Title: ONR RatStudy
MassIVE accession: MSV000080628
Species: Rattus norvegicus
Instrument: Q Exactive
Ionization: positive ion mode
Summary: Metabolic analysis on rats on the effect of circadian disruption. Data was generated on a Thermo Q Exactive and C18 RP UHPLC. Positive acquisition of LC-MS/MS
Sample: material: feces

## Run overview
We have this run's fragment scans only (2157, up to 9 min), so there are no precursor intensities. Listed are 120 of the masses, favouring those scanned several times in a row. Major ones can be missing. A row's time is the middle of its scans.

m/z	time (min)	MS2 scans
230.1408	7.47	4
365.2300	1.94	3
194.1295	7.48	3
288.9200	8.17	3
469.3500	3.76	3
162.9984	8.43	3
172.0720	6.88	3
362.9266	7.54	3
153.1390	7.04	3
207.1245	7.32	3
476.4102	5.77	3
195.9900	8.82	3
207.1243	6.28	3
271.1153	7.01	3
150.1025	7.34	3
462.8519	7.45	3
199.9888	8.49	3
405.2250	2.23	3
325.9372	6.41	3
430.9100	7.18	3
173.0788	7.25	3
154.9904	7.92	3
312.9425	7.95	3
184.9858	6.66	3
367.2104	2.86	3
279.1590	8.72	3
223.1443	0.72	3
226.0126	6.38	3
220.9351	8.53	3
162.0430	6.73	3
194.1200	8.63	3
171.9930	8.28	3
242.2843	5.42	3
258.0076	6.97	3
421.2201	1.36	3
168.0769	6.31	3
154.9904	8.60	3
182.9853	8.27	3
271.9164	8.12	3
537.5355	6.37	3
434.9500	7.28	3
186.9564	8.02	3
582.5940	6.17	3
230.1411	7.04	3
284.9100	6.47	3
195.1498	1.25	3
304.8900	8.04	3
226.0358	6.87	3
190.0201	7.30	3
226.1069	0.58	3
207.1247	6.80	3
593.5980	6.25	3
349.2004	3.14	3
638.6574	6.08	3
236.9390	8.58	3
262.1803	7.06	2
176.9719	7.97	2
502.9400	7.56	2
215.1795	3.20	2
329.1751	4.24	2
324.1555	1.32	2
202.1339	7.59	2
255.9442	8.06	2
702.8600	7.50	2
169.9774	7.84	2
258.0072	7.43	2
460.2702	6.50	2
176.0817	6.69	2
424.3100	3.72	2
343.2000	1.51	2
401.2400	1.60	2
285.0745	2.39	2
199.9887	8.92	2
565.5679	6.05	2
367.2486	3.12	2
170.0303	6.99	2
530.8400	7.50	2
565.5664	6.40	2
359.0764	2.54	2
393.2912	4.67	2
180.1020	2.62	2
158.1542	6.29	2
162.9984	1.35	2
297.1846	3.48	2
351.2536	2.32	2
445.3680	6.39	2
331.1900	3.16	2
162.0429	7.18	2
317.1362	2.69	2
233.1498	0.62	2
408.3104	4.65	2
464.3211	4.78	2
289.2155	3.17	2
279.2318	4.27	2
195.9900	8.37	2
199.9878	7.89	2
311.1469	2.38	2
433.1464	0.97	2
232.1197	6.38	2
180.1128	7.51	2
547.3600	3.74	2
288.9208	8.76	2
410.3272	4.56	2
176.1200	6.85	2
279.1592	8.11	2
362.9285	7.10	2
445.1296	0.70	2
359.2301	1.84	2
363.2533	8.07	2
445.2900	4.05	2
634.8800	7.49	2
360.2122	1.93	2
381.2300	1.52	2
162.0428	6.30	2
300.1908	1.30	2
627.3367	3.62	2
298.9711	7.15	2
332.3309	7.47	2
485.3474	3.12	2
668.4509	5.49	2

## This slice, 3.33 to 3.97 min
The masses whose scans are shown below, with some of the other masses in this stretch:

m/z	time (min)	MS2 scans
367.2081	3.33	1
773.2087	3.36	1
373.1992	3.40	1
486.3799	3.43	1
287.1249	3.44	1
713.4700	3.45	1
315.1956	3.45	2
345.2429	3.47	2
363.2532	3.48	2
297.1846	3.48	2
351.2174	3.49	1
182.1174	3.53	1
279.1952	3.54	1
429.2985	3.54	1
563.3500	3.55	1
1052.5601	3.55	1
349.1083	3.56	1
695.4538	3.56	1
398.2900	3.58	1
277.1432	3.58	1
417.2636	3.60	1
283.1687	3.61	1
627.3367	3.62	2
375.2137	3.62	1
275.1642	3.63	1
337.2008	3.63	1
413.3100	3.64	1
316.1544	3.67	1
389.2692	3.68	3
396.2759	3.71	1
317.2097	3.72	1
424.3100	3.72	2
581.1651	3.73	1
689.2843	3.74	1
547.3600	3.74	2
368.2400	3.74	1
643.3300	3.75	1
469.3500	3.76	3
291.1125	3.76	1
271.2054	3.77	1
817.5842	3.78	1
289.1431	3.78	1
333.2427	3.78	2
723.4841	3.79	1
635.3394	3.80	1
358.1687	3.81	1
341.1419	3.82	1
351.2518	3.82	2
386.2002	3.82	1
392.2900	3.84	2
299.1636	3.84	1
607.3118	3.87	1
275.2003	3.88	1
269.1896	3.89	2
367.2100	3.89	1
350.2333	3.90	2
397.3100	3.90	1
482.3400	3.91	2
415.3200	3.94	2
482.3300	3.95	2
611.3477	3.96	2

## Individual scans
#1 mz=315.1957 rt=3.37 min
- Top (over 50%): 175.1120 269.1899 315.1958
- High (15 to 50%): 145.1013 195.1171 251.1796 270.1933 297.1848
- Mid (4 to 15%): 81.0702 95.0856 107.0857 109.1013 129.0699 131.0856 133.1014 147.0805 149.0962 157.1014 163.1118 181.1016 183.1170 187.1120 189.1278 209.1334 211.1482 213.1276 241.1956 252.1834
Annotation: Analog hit: 7-hydroxy-1,4a-dimethyl-9-oxo-7-propan-2-yl-2,3,4,4b,5,6,10,10a-octahydrophenanthrene-1-carboxylic acid | CC(C)C1(O)C=C2C(=O)CC3C(C)(C(=O)O)CCCC3(C)C2CC1 | [M+H-H2O]+ | delta -2.0157 | -H2. Ion formula C20H27O3+. The link is tentative.
Peaks:
81.0702: C6H9+
95.0856: C7H11+
107.0857: C8H11+
109.1013: C8H13+
131.0856: C10H11+
133.1014: C10H13+
145.1013: C11H13+
147.0805: C10H11O+
149.0962: C10H13O+
157.1014: C12H13+
163.1118: C11H15O+
175.1120: C12H15O+
187.1120: C13H15O+
189.1278: C13H17O+
195.1171: C15H15+
209.1334: C16H17+
211.1482: C16H19+
213.1276: C15H17O+
241.1956: C18H25+ (C2H2O3 lost)
251.1796: C19H23+ (CH2O2 + H2O lost)
269.1899: C19H25O+ (CH2O2 lost)
297.1848: C20H25O2+ (H2O lost)
315.1958: C20H27O3+ (precursor)

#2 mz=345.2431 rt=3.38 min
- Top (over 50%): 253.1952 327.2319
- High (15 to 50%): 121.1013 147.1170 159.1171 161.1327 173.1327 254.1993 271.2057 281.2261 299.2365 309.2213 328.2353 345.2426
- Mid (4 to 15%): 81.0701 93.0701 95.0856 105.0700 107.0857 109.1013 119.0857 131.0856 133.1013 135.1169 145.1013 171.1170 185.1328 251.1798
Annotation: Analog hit: a known compound | CC1(C(=O)O)CCCC2(C)C1CCC13CC(CCC21)C1(CO)OC31 | [M+H-H2O]+ | delta +28.0313 | +C2H4. Ion formula C22H33O3+. The formula is firmer than the structure.
Peaks:
81.0701: C6H9+
93.0701: C7H9+
95.0856: C7H11+
105.0700: C8H9+
107.0857: C8H11+
109.1013: C8H13+
119.0857: C9H11+
121.1013: C9H13+
131.0856: C10H11+
133.1013: C10H13+
135.1169: C10H15+
145.1013: C11H13+
147.1170: C11H15+
159.1171: C12H15+
161.1327: C12H17+
171.1170: C13H15+
173.1327: C13H17+
185.1328: C14H17+
253.1952: C19H25+ (C3H8O3 lost)
271.2057: C19H27O+ (C3H6O2 lost)
281.2261: C21H29+ (CH2O2 + H2O lost)
299.2365: C21H31O+ (CH2O2 lost)
309.2213: C22H29O+ (2 H2O lost)
327.2319: C22H31O2+ (H2O lost)
345.2426: C22H33O3+ (precursor)

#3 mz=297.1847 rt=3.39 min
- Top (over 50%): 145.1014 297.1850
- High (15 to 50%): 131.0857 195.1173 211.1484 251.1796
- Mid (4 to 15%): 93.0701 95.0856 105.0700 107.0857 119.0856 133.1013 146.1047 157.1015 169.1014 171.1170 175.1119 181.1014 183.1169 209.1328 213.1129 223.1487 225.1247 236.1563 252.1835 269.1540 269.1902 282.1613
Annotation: Composition C20H25O2+; not identified further.
Peaks:
93.0701: C7H9+
95.0856: C7H11+
105.0700: C8H9+
107.0857: C8H11+
119.0856: C9H11+
131.0857: C10H11+
133.1013: C10H13+
145.1014: C11H13+
157.1015: C12H13+
169.1014: C13H13+
171.1170: C13H15+
175.1119: C12H15O+
181.1014: C14H13+
183.1169: C14H15+
195.1173: C15H15+
209.1328: C16H17+ (C4H8O2 lost)
211.1484: C16H19+ (C4H6O2 lost)
223.1487: C17H19+ (C3H6O2 lost)
236.1563: C18H20+•
251.1796: C19H23+ (CH2O2 lost)
269.1540: C18H21O2+ (C2H4 lost)
269.1902: C19H25O+ (CO lost)
282.1613: C19H22O2+•
297.1850: C20H25O2+ (precursor)

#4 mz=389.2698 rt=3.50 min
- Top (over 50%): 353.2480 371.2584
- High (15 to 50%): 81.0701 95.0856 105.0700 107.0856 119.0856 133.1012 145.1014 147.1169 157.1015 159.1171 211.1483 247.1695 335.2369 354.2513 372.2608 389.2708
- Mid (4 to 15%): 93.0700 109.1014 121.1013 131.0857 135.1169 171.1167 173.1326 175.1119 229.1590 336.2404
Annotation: Composition C24H37O4+; not identified further. Class: Steroids and steroid derivatives.
Peaks:
81.0701: C6H9+
93.0700: C7H9+
95.0856: C7H11+
105.0700: C8H9+
107.0856: C8H11+
109.1014: C8H13+
119.0856: C9H11+
121.1013: C9H13+
131.0857: C10H11+
133.1012: C10H13+
135.1169: C10H15+
145.1014: C11H13+
147.1169: C11H15+
157.1015: C12H13+
159.1171: C12H15+
171.1167: C13H15+
173.1326: C13H17+
175.1119: C12H15O+
211.1483: C16H19+
229.1590: C16H21O+
247.1695: C16H23O2+
335.2369: C24H31O+ (3 H2O lost)
353.2480: C24H33O2+ (2 H2O lost)
371.2584: C24H35O3+ (H2O lost)
389.2708: C24H37O4+ (precursor)

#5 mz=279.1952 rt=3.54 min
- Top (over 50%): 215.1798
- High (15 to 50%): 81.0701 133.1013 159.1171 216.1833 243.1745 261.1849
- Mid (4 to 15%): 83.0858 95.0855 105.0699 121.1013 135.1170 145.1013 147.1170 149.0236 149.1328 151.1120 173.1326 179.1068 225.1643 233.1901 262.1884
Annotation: C17H27O3+; most likely C17H26O3 as [M+H]+. No structure assigned.
Peaks:
81.0701: C6H9+
83.0858: C6H11+
95.0855: C7H11+
105.0699: C8H9+
121.1013: C9H13+
133.1013: C10H13+
135.1170: C10H15+
145.1013: C11H13+
147.1170: C11H15+
149.1328: C11H17+
151.1120: C10H15O+
159.1171: C12H15+
173.1326: C13H17+
179.1068: C11H15O2+
215.1798: C16H23+ (CH2O2 + H2O lost)
225.1643: C17H21+ (3 H2O lost)
233.1901: C16H25O+ (CH2O2 lost)
243.1745: C17H23O+ (2 H2O lost)
261.1849: C17H25O2+ (H2O lost)

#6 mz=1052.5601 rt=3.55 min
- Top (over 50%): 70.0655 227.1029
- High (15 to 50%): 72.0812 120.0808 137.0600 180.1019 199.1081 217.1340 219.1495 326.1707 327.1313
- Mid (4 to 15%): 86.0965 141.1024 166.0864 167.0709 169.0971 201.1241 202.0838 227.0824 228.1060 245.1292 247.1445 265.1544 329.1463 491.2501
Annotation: By mass alone: 120.0808 C8H10N+, 72.0812 C4H10N+, 70.0655 C4H8N+. No formula scored well. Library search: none.

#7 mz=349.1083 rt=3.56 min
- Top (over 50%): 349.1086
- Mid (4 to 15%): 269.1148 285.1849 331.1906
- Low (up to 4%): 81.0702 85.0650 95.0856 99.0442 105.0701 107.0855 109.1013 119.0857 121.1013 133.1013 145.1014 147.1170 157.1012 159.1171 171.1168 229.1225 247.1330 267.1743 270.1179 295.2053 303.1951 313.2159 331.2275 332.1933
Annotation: C16H22NaO5S+; most likely C16H22O5S as [M+Na]+. No structure assigned.
Peaks:
81.0702: C6H9+
85.0650: C5H9O+
95.0856: C7H11+
99.0442: C5H7O2+
105.0701: C8H9+
107.0855: C8H11+
109.1013: C8H13+
119.0857: C9H11+
121.1013: C9H13+
133.1013: C10H13+
145.1014: C11H13+
147.1170: C11H15+
157.1012: C12H13+
159.1171: C12H15+
171.1168: C13H15+
247.1330: C15H19O3+
269.1148: C15H18NaO3+ (CH4O2S lost)
349.1086: C16H22NaO5S+ (precursor)

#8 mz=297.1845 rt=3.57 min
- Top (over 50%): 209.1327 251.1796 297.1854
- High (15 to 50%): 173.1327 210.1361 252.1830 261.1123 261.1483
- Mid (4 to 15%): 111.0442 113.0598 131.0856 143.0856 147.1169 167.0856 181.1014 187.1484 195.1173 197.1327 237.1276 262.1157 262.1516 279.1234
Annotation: Composition C20H25O2+; not identified further. Another ion of the same compound would help confirm this.
Peaks:
111.0442: C6H7O2+
113.0598: C6H9O2+
131.0856: C10H11+
143.0856: C11H11+
147.1169: C11H15+
167.0856: C13H11+
173.1327: C13H17+
181.1014: C14H13+
187.1484: C14H19+
195.1173: C15H15+
197.1327: C15H17+
209.1327: C16H17+ (C4H8O2 lost)
237.1276: C17H17O+ (C3H8O lost)
251.1796: C19H23+ (CH2O2 lost)
297.1854: C20H25O2+ (precursor)

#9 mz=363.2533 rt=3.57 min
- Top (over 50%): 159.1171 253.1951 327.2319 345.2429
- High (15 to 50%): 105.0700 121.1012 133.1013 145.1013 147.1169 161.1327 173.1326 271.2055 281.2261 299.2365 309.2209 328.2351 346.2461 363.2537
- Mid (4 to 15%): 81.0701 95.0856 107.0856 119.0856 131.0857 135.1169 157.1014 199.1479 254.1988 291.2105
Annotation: Composition C22H35O4+; not identified further. Class: Steroids and steroid derivatives.
Peaks:
81.0701: C6H9+
95.0856: C7H11+
105.0700: C8H9+
107.0856: C8H11+
119.0856: C9H11+
121.1012: C9H13+
131.0857: C10H11+
133.1013: C10H13+
135.1169: C10H15+
145.1013: C11H13+
147.1169: C11H15+
157.1014: C12H13+
159.1171: C12H15+
161.1327: C12H17+
173.1326: C13H17+
199.1479: C15H19+
253.1951: C19H25+
271.2055: C19H27O+ (C3H8O3 lost)
281.2261: C21H29+
291.2105: C22H27+
299.2365: C21H31O+ (CH2O2 + H2O lost)
309.2209: C22H29O+ (3 H2O lost)
327.2319: C22H31O2+ (2 H2O lost)
345.2429: C22H33O3+ (H2O lost)
363.2537: C22H35O4+ (precursor)

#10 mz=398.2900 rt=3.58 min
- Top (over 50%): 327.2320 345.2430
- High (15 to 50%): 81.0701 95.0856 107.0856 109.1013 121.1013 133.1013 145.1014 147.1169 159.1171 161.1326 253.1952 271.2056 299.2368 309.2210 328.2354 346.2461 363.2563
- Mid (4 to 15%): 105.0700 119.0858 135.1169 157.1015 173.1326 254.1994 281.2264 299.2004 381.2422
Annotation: C22H40NO5+; most likely C22H36O5 as [M+NH4]+. No structure assigned. Class: Steroids and steroid derivatives.
Ranked candidates for C22H36O5 [M+NH4]+:
Dinorhyocholic acid, CC(C(=O)O)C1CCC2C3C(O)C(O)C4CC(O)CCC4(C)C3CCC12C: 0.11
Dinoravicholic acid, CC(C(=O)O)C1C(O)CC2C3C(O)CC4CC(O)CCC4(C)C3CCC21C: 0.07
CC(C(=O)O)C1CCC2C3CCC4CC(O)(O)CCC4(C)C3CC(O)C12C: 0.04
none of these: 0.78
Peaks:
81.0701: C6H9+
95.0856: C7H11+
105.0700: C8H9+
107.0856: C8H11+
109.1013: C8H13+
119.0858: C9H11+
121.1013: C9H13+
133.1013: C10H13+
135.1169: C10H15+
145.1014: C11H13+
147.1169: C11H15+
157.1015: C12H13+
159.1171: C12H15+
161.1326: C12H17+
173.1326: C13H17+
253.1952: C19H25+
271.2056: C19H27O+
281.2264: C21H29+
299.2004: C20H27O2+
299.2368: C21H31O+
309.2210: C22H29O+
327.2320: C22H31O2+
345.2430: C22H33O3+ (2 H2O + NH3 lost)

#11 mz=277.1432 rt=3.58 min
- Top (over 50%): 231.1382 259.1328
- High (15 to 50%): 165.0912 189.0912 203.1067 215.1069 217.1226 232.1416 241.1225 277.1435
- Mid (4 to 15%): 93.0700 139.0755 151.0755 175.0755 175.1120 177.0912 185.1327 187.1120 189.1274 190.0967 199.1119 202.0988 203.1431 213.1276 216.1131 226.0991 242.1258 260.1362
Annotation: C16H21O4+; most likely C16H20O4 as [M+H]+. No structure assigned.
Ranked candidates:
CC1=C(C)C(=O)C(CCC2(C)CCC(=O)O2)=C(C)C1=O as [M+H]+: 0.21
CC(=CCC1=C(C)C(=O)C(C)=C(C)C1=O)CCC(=O)O as [M+H]+: 0.16
Tocopheronic acid, CC1=C(C)C(=O)C(CCC(C)(O)CCC(=O)O)=C(C)C1=O as [M+H-H2O]+: 0.07
none of these: 0.56
Peaks:
93.0700: C7H9+
139.0755: C8H11O2+
151.0755: C9H11O2+
165.0912: C10H13O2+
175.0755: C11H11O2+
175.1120: C12H15O+
177.0912: C11H13O2+
185.1327: C14H17+ (C2H4O4 lost)
187.1120: C13H15O+ (C3H6O3 lost)
189.0912: C12H13O2+ (C4H8O2 lost)
189.1274: C13H17O+ (C3H4O3 lost)
199.1119: C14H15O+ (C2H6O3 lost)
203.1067: C13H15O2+ (C3H6O2 lost)
203.1431: C14H19O+ (C2H2O3 lost)
213.1276: C15H17O+ (CH2O2 + H2O lost)
215.1069: C14H15O2+ (C2H6O2 lost)
217.1226: C14H17O2+ (C2H4O2 lost)
231.1382: C15H19O2+ (CH2O2 lost)
241.1225: C16H17O2+ (2 H2O lost)
259.1328: C16H19O3+ (H2O lost)
277.1435: C16H21O4+ (precursor)

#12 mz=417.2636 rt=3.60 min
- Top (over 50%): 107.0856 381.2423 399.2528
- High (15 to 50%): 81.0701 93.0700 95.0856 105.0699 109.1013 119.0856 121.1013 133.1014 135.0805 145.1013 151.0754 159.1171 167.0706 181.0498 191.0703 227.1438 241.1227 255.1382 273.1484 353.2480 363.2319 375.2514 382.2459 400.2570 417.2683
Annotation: Composition C25H37O5+; not identified further.
Peaks:
81.0701: C6H9+
93.0700: C7H9+
95.0856: C7H11+
105.0699: C8H9+
107.0856: C8H11+
109.1013: C8H13+
119.0856: C9H11+
121.1013: C9H13+
133.1014: C10H13+
135.0805: C9H11O+
145.1013: C11H13+
151.0754: C9H11O2+
159.1171: C12H15+
167.0706: C9H11O3+
181.0498: C9H9O4+
191.0703: C11H11O3+
227.1438: C16H19O+
241.1227: C16H17O2+
255.1382: C17H19O2+
273.1484: C17H21O3+
353.2480: C24H33O2+ (CH2O2 + H2O lost)
363.2319: C25H31O2+ (3 H2O lost)
375.2514: C23H35O4+ (C2H2O lost)
381.2423: C25H33O3+ (2 H2O lost)
399.2528: C25H35O4+ (H2O lost)
417.2683: C25H37O5+ (precursor)

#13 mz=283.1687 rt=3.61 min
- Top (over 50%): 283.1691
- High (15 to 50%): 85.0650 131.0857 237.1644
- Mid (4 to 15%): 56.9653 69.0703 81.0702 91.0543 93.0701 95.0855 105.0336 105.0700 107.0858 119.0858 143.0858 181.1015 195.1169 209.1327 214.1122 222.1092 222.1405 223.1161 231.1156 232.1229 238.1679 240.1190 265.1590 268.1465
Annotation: Composition C19H23O2+; not identified further.
Peaks:
69.0703: C5H9+
81.0702: C6H9+
85.0650: C5H9O+
91.0543: C7H7+
93.0701: C7H9+
95.0855: C7H11+
105.0336: C7H5O+
105.0700: C8H9+
107.0858: C8H11+
119.0858: C9H11+
131.0857: C10H11+
143.0858: C11H11+
181.1015: C14H13+
195.1169: C15H15+ (C4H8O2 lost)
209.1327: C16H17+ (C3H6O2 lost)
222.1405: C17H18+•
237.1644: C18H21+ (CH2O2 lost)
265.1590: C19H21O+ (H2O lost)
268.1465: C18H20O2+•
283.1691: C19H23O2+ (precursor)

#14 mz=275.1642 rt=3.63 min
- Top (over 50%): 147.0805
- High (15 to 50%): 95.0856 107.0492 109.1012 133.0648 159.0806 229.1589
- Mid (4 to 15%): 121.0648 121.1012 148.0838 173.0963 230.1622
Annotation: Composition C17H23O3+; not identified further. Class: Prenol lipids.
Peaks:
95.0856: C7H11+
107.0492: C7H7O+
109.1012: C8H13+
121.0648: C8H9O+
121.1012: C9H13+
133.0648: C9H9O+
147.0805: C10H11O+
159.0806: C11H11O+
173.0963: C12H13O+
229.1589: C16H21O+ (CH2O2 lost)

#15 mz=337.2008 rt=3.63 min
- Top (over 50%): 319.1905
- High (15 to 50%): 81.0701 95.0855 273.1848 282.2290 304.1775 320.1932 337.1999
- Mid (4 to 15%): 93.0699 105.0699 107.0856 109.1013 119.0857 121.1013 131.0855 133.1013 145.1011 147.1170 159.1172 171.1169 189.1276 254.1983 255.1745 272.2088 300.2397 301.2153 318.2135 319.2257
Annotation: Composition C19H29O5+; not identified further.
Ranked candidates for C19H28O5 [M+H]+:
CC1(CCC(=O)O)C(=O)CCC2C1CCC1(C)C(C(=O)O)CCC21: 0.21
CC1C(=CC(=O)O)CCC2C1C(O)C(=O)C1C(C)C(O)CCC21C: 0.04
none of these: 0.75
Peaks:
81.0701: C6H9+
93.0699: C7H9+
95.0855: C7H11+
105.0699: C8H9+
107.0856: C8H11+
109.1013: C8H13+
119.0857: C9H11+
121.1013: C9H13+
131.0855: C10H11+
133.1013: C10H13+
145.1011: C11H13+
147.1170: C11H15+
159.1172: C12H15+
171.1169: C13H15+
189.1276: C13H17O+
255.1745: C18H23O+
273.1848: C18H25O2+ (CH2O2 + H2O lost)
319.1905: C19H27O4+ (H2O lost)
337.1999: C19H29O5+ (precursor)

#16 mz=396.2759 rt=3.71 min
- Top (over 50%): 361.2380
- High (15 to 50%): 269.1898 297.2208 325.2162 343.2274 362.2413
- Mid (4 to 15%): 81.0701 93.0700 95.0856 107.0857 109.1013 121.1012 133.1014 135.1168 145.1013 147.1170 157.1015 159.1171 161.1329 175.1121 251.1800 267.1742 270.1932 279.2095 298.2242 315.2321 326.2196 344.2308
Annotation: C22H38NO5+; most likely C22H34O5 as [M+NH4]+. No structure assigned. Class: Steroids and steroid derivatives.
Peaks:
81.0701: C6H9+
93.0700: C7H9+
95.0856: C7H11+
107.0857: C8H11+
109.1013: C8H13+
121.1012: C9H13+
133.1014: C10H13+
135.1168: C10H15+
145.1013: C11H13+
147.1170: C11H15+
157.1015: C12H13+
159.1171: C12H15+
161.1329: C12H17+
175.1121: C12H15O+
251.1800: C19H23+
267.1742: C19H23O+
269.1898: C19H25O+
279.2095: C21H27+
297.2208: C21H29O+
315.2321: C21H31O2+
325.2162: C22H29O2+
343.2274: C22H31O3+ (2 H2O + NH3 lost)
361.2380: C22H33O4+ (H2O + NH3 lost)

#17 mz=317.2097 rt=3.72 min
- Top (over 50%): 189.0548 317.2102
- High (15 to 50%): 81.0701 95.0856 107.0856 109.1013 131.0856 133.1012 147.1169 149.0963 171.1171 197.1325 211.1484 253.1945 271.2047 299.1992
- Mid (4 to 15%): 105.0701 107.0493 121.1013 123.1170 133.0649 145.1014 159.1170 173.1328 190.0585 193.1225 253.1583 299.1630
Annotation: C20H29O3+; most likely C20H28O3 as [M+H]+. No structure assigned.
Ranked candidates for C20H28O3 [M+H]+:
CC(C)(O)c1ccc2c(c1)CCC1C(C)(C(=O)O)CCCC21C: 0.48
CC(C)c1ccc2c(c1)C(O)CC1C(C)(C(=O)O)CCCC21C: 0.05
none of these: 0.47
Peaks:
81.0701: C6H9+
95.0856: C7H11+
105.0701: C8H9+
107.0493: C7H7O+
107.0856: C8H11+
109.1013: C8H13+
121.1013: C9H13+
123.1170: C9H15+
131.0856: C10H11+
133.0649: C9H9O+
133.1012: C10H13+
145.1014: C11H13+
147.1169: C11H15+
149.0963: C10H13O+
159.1170: C12H15+
171.1171: C13H15+
173.1328: C13H17+
189.0548: C11H9O3+
193.1225: C12H17O2+
197.1325: C15H17+
211.1484: C16H19+
253.1583: C18H21O+
253.1945: C19H25+ (CH2O2 + H2O lost)
271.2047: C19H27O+ (CH2O2 lost)
299.1992: C20H27O2+ (H2O lost)
317.2102: C20H29O3+ (precursor)

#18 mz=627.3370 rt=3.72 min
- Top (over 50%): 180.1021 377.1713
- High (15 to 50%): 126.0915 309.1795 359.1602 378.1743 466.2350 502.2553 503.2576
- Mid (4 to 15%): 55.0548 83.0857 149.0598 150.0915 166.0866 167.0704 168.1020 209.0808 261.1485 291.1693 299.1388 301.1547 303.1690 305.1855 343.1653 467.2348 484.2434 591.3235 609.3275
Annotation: C33H47N4O8+; most likely C33H46N4O8 as [M+H]+. No structure assigned. Class: Tetrapyrroles and derivatives.
Peaks:
55.0548: C4H7+
83.0857: C6H11+
126.0915: C7H12NO+
149.0598: C9H9O2+
150.0915: C9H12NO+
166.0866: C9H12NO2+
167.0704: C9H11O3+
168.1020: C9H14NO2+
180.1021: C10H14NO2+
209.0808: C11H13O4+
261.1485: C16H21O3+
291.1693: C16H23N2O3+
299.1388: C17H19N2O3+
301.1547: C17H21N2O3+
303.1690: C17H23N2O3+
305.1855: C17H25N2O3+
309.1795: C16H25N2O4+
343.1653: C19H23N2O4+
359.1602: C19H23N2O5+
377.1713: C19H25N2O6+
466.2350: C26H32N3O5+
467.2348: C30H31N2O3+
484.2434: C26H34N3O6+
502.2553: C26H36N3O7+
609.3275: C33H45N4O7+ (H2O lost)

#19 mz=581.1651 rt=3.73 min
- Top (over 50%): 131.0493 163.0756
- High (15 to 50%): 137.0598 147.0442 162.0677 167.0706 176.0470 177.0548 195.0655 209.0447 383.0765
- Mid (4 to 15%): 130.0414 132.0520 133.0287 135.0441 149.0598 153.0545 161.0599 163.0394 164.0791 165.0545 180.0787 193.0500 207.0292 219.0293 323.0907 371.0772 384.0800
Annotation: C30H29O12+; most likely C30H28O12 as [M+H]+. No structure assigned.
Peaks:
131.0493: C9H7O+
133.0287: C8H5O2+
135.0441: C8H7O2+
137.0598: C8H9O2+
147.0442: C9H7O2+
149.0598: C9H9O2+
153.0545: C8H9O3+
161.0599: C10H9O2+
162.0677: C10H10O2+•
163.0394: C9H7O3+
163.0756: C10H11O2+
165.0545: C9H9O3+
167.0706: C9H11O3+
176.0470: C10H8O3+•
177.0548: C10H9O3+
193.0500: C10H9O4+
195.0655: C10H11O4+
207.0292: C10H7O5+
209.0447: C10H9O5+
219.0293: C11H7O5+
323.0907: C19H15O5+
371.0772: C19H15O8+
383.0765: C20H15O8+

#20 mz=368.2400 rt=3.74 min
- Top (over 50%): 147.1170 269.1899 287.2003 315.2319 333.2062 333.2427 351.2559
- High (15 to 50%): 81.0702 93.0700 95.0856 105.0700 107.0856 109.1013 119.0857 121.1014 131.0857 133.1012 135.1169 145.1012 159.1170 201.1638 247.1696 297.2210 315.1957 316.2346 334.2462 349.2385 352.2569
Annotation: Best ion formula, uncertain: C18H35NNaO5+. Another ion of the same compound would help confirm this.
Peaks:
81.0702: C6H9+
93.0700: C7H9+
95.0856: C7H11+
105.0700: C8H9+
107.0856: C8H11+
109.1013: C8H13+
119.0857: C9H11+
121.1014: C9H13+
131.0857: C10H11+
133.1012: C10H13+
135.1169: C10H15+
145.1012: C11H13+
147.1170: C11H15+
159.1170: C12H15+
201.1638: C15H21+
247.1696: C16H23O2+

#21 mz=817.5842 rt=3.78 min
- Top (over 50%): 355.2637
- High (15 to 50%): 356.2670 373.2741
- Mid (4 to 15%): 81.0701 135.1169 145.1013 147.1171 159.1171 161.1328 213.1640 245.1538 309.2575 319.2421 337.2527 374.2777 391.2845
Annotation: Composition C48H81O10+; not identified further. Class: Steroids and steroid derivatives.
Peaks:
81.0701: C6H9+
135.1169: C10H15+
145.1013: C11H13+
147.1171: C11H15+
159.1171: C12H15+
161.1328: C12H17+
213.1640: C16H21+
245.1538: C16H21O2+
309.2575: C23H33+
319.2421: C24H31+
337.2527: C24H33O+
355.2637: C24H35O2+
373.2741: C24H37O3+
391.2845: C24H39O4+

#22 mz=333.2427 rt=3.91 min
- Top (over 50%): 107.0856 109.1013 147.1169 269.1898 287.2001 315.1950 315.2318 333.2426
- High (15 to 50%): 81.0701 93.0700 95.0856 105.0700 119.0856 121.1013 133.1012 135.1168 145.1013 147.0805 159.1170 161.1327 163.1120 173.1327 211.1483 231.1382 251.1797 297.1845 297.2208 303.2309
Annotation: Composition C21H33O3+; not identified further.
Peaks:
81.0701: C6H9+
93.0700: C7H9+
95.0856: C7H11+
105.0700: C8H9+
107.0856: C8H11+
109.1013: C8H13+
119.0856: C9H11+
121.1013: C9H13+
133.1012: C10H13+
135.1168: C10H15+
145.1013: C11H13+
147.0805: C10H11O+
147.1169: C11H15+
159.1170: C12H15+
161.1327: C12H17+
163.1120: C11H15O+
173.1327: C13H17+
231.1382: C15H19O2+
251.1797: C19H23+
269.1898: C19H25O+
287.2001: C19H27O2+ (C2H6O lost)
297.2208: C21H29O+ (2 H2O lost)
303.2309: C20H31O2+ (CH2O lost)
315.2318: C21H31O2+ (H2O lost)
333.2426: C21H33O3+ (precursor)

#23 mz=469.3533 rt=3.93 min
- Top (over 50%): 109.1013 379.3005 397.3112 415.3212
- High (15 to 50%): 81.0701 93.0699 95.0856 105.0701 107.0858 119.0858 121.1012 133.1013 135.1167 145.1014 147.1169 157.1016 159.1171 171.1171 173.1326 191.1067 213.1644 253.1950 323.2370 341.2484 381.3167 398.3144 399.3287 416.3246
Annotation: C27H49O6+; most likely C27H48O6 as [M+H]+. No structure assigned. Class: Steroids and steroid derivatives.
Peaks:
81.0701: C6H9+
93.0699: C7H9+
95.0856: C7H11+
105.0701: C8H9+
107.0858: C8H11+
109.1013: C8H13+
119.0858: C9H11+
121.1012: C9H13+
133.1013: C10H13+
135.1167: C10H15+
145.1014: C11H13+
147.1169: C11H15+
157.1016: C12H13+
159.1171: C12H15+
171.1171: C13H15+
173.1326: C13H17+
191.1067: C12H15O2+
213.1644: C16H21+
253.1950: C19H25+
379.3005: C27H39O+
397.3112: C27H41O2+
415.3212: C27H43O3+ (3 H2O lost)

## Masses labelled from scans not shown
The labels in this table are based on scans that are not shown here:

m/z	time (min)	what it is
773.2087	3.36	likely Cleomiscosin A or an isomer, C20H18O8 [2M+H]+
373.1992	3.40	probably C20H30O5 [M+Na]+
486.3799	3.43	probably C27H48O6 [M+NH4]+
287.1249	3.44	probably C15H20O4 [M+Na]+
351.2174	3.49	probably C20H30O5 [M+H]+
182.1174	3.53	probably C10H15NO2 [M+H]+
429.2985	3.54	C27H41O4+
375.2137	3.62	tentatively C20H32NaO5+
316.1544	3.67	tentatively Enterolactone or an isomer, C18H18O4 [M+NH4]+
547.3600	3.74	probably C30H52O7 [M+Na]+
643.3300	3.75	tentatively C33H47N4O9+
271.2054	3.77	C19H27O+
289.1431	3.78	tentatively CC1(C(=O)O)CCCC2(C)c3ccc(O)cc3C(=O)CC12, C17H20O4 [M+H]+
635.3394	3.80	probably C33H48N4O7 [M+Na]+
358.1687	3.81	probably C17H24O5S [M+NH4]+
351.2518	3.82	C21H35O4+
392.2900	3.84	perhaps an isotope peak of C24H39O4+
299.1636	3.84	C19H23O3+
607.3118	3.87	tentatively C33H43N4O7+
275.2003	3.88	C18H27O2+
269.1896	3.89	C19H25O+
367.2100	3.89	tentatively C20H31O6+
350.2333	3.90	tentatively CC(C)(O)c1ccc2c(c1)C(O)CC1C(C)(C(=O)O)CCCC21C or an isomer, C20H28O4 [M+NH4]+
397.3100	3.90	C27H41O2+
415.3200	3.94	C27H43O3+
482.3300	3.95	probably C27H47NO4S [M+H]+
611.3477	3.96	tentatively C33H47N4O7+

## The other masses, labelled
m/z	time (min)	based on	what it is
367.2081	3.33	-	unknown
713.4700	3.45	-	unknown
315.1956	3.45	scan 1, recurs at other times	C20H27O3+ (perhaps background, or a peak's tail)
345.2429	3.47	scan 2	C22H33O3+
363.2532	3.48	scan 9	C22H35O4+
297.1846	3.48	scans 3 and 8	C20H25O2+
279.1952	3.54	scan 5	probably C17H26O3 [M+H]+
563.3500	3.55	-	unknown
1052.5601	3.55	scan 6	unknown
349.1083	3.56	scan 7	probably C16H22O5S [M+Na]+
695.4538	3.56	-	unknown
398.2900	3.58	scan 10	probably C22H36O5 [M+NH4]+
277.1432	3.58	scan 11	probably C16H20O4 [M+H]+
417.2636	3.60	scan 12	C25H37O5+
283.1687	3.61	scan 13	C19H23O2+
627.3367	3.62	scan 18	probably C33H46N4O8 [M+H]+
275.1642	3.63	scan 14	C17H23O3+
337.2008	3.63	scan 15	C19H29O5+
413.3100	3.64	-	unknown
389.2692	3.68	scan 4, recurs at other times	C24H37O4+ (perhaps background, or a peak's tail)
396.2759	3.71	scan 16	probably C22H34O5 [M+NH4]+
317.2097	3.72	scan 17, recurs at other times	probably C20H28O3 [M+H]+ (perhaps background, or a peak's tail)
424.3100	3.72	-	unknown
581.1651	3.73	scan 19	probably C30H28O12 [M+H]+
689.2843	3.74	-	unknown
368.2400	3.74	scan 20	tentatively C18H35NNaO5+
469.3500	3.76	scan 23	probably C27H48O6 [M+H]+
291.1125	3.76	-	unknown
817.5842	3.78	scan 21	C48H81O10+
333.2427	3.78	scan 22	C21H33O3+
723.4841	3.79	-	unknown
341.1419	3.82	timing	probably [M+H]+ of the molecule that gives 358.1687 (C17H24O5S)
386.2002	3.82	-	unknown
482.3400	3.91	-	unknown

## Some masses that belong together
- At 3.81 min, 2 masses probably come from one molecule, C17H24O5S: 358.1687 [M+NH4]+ and 341.1419 [M+H]+.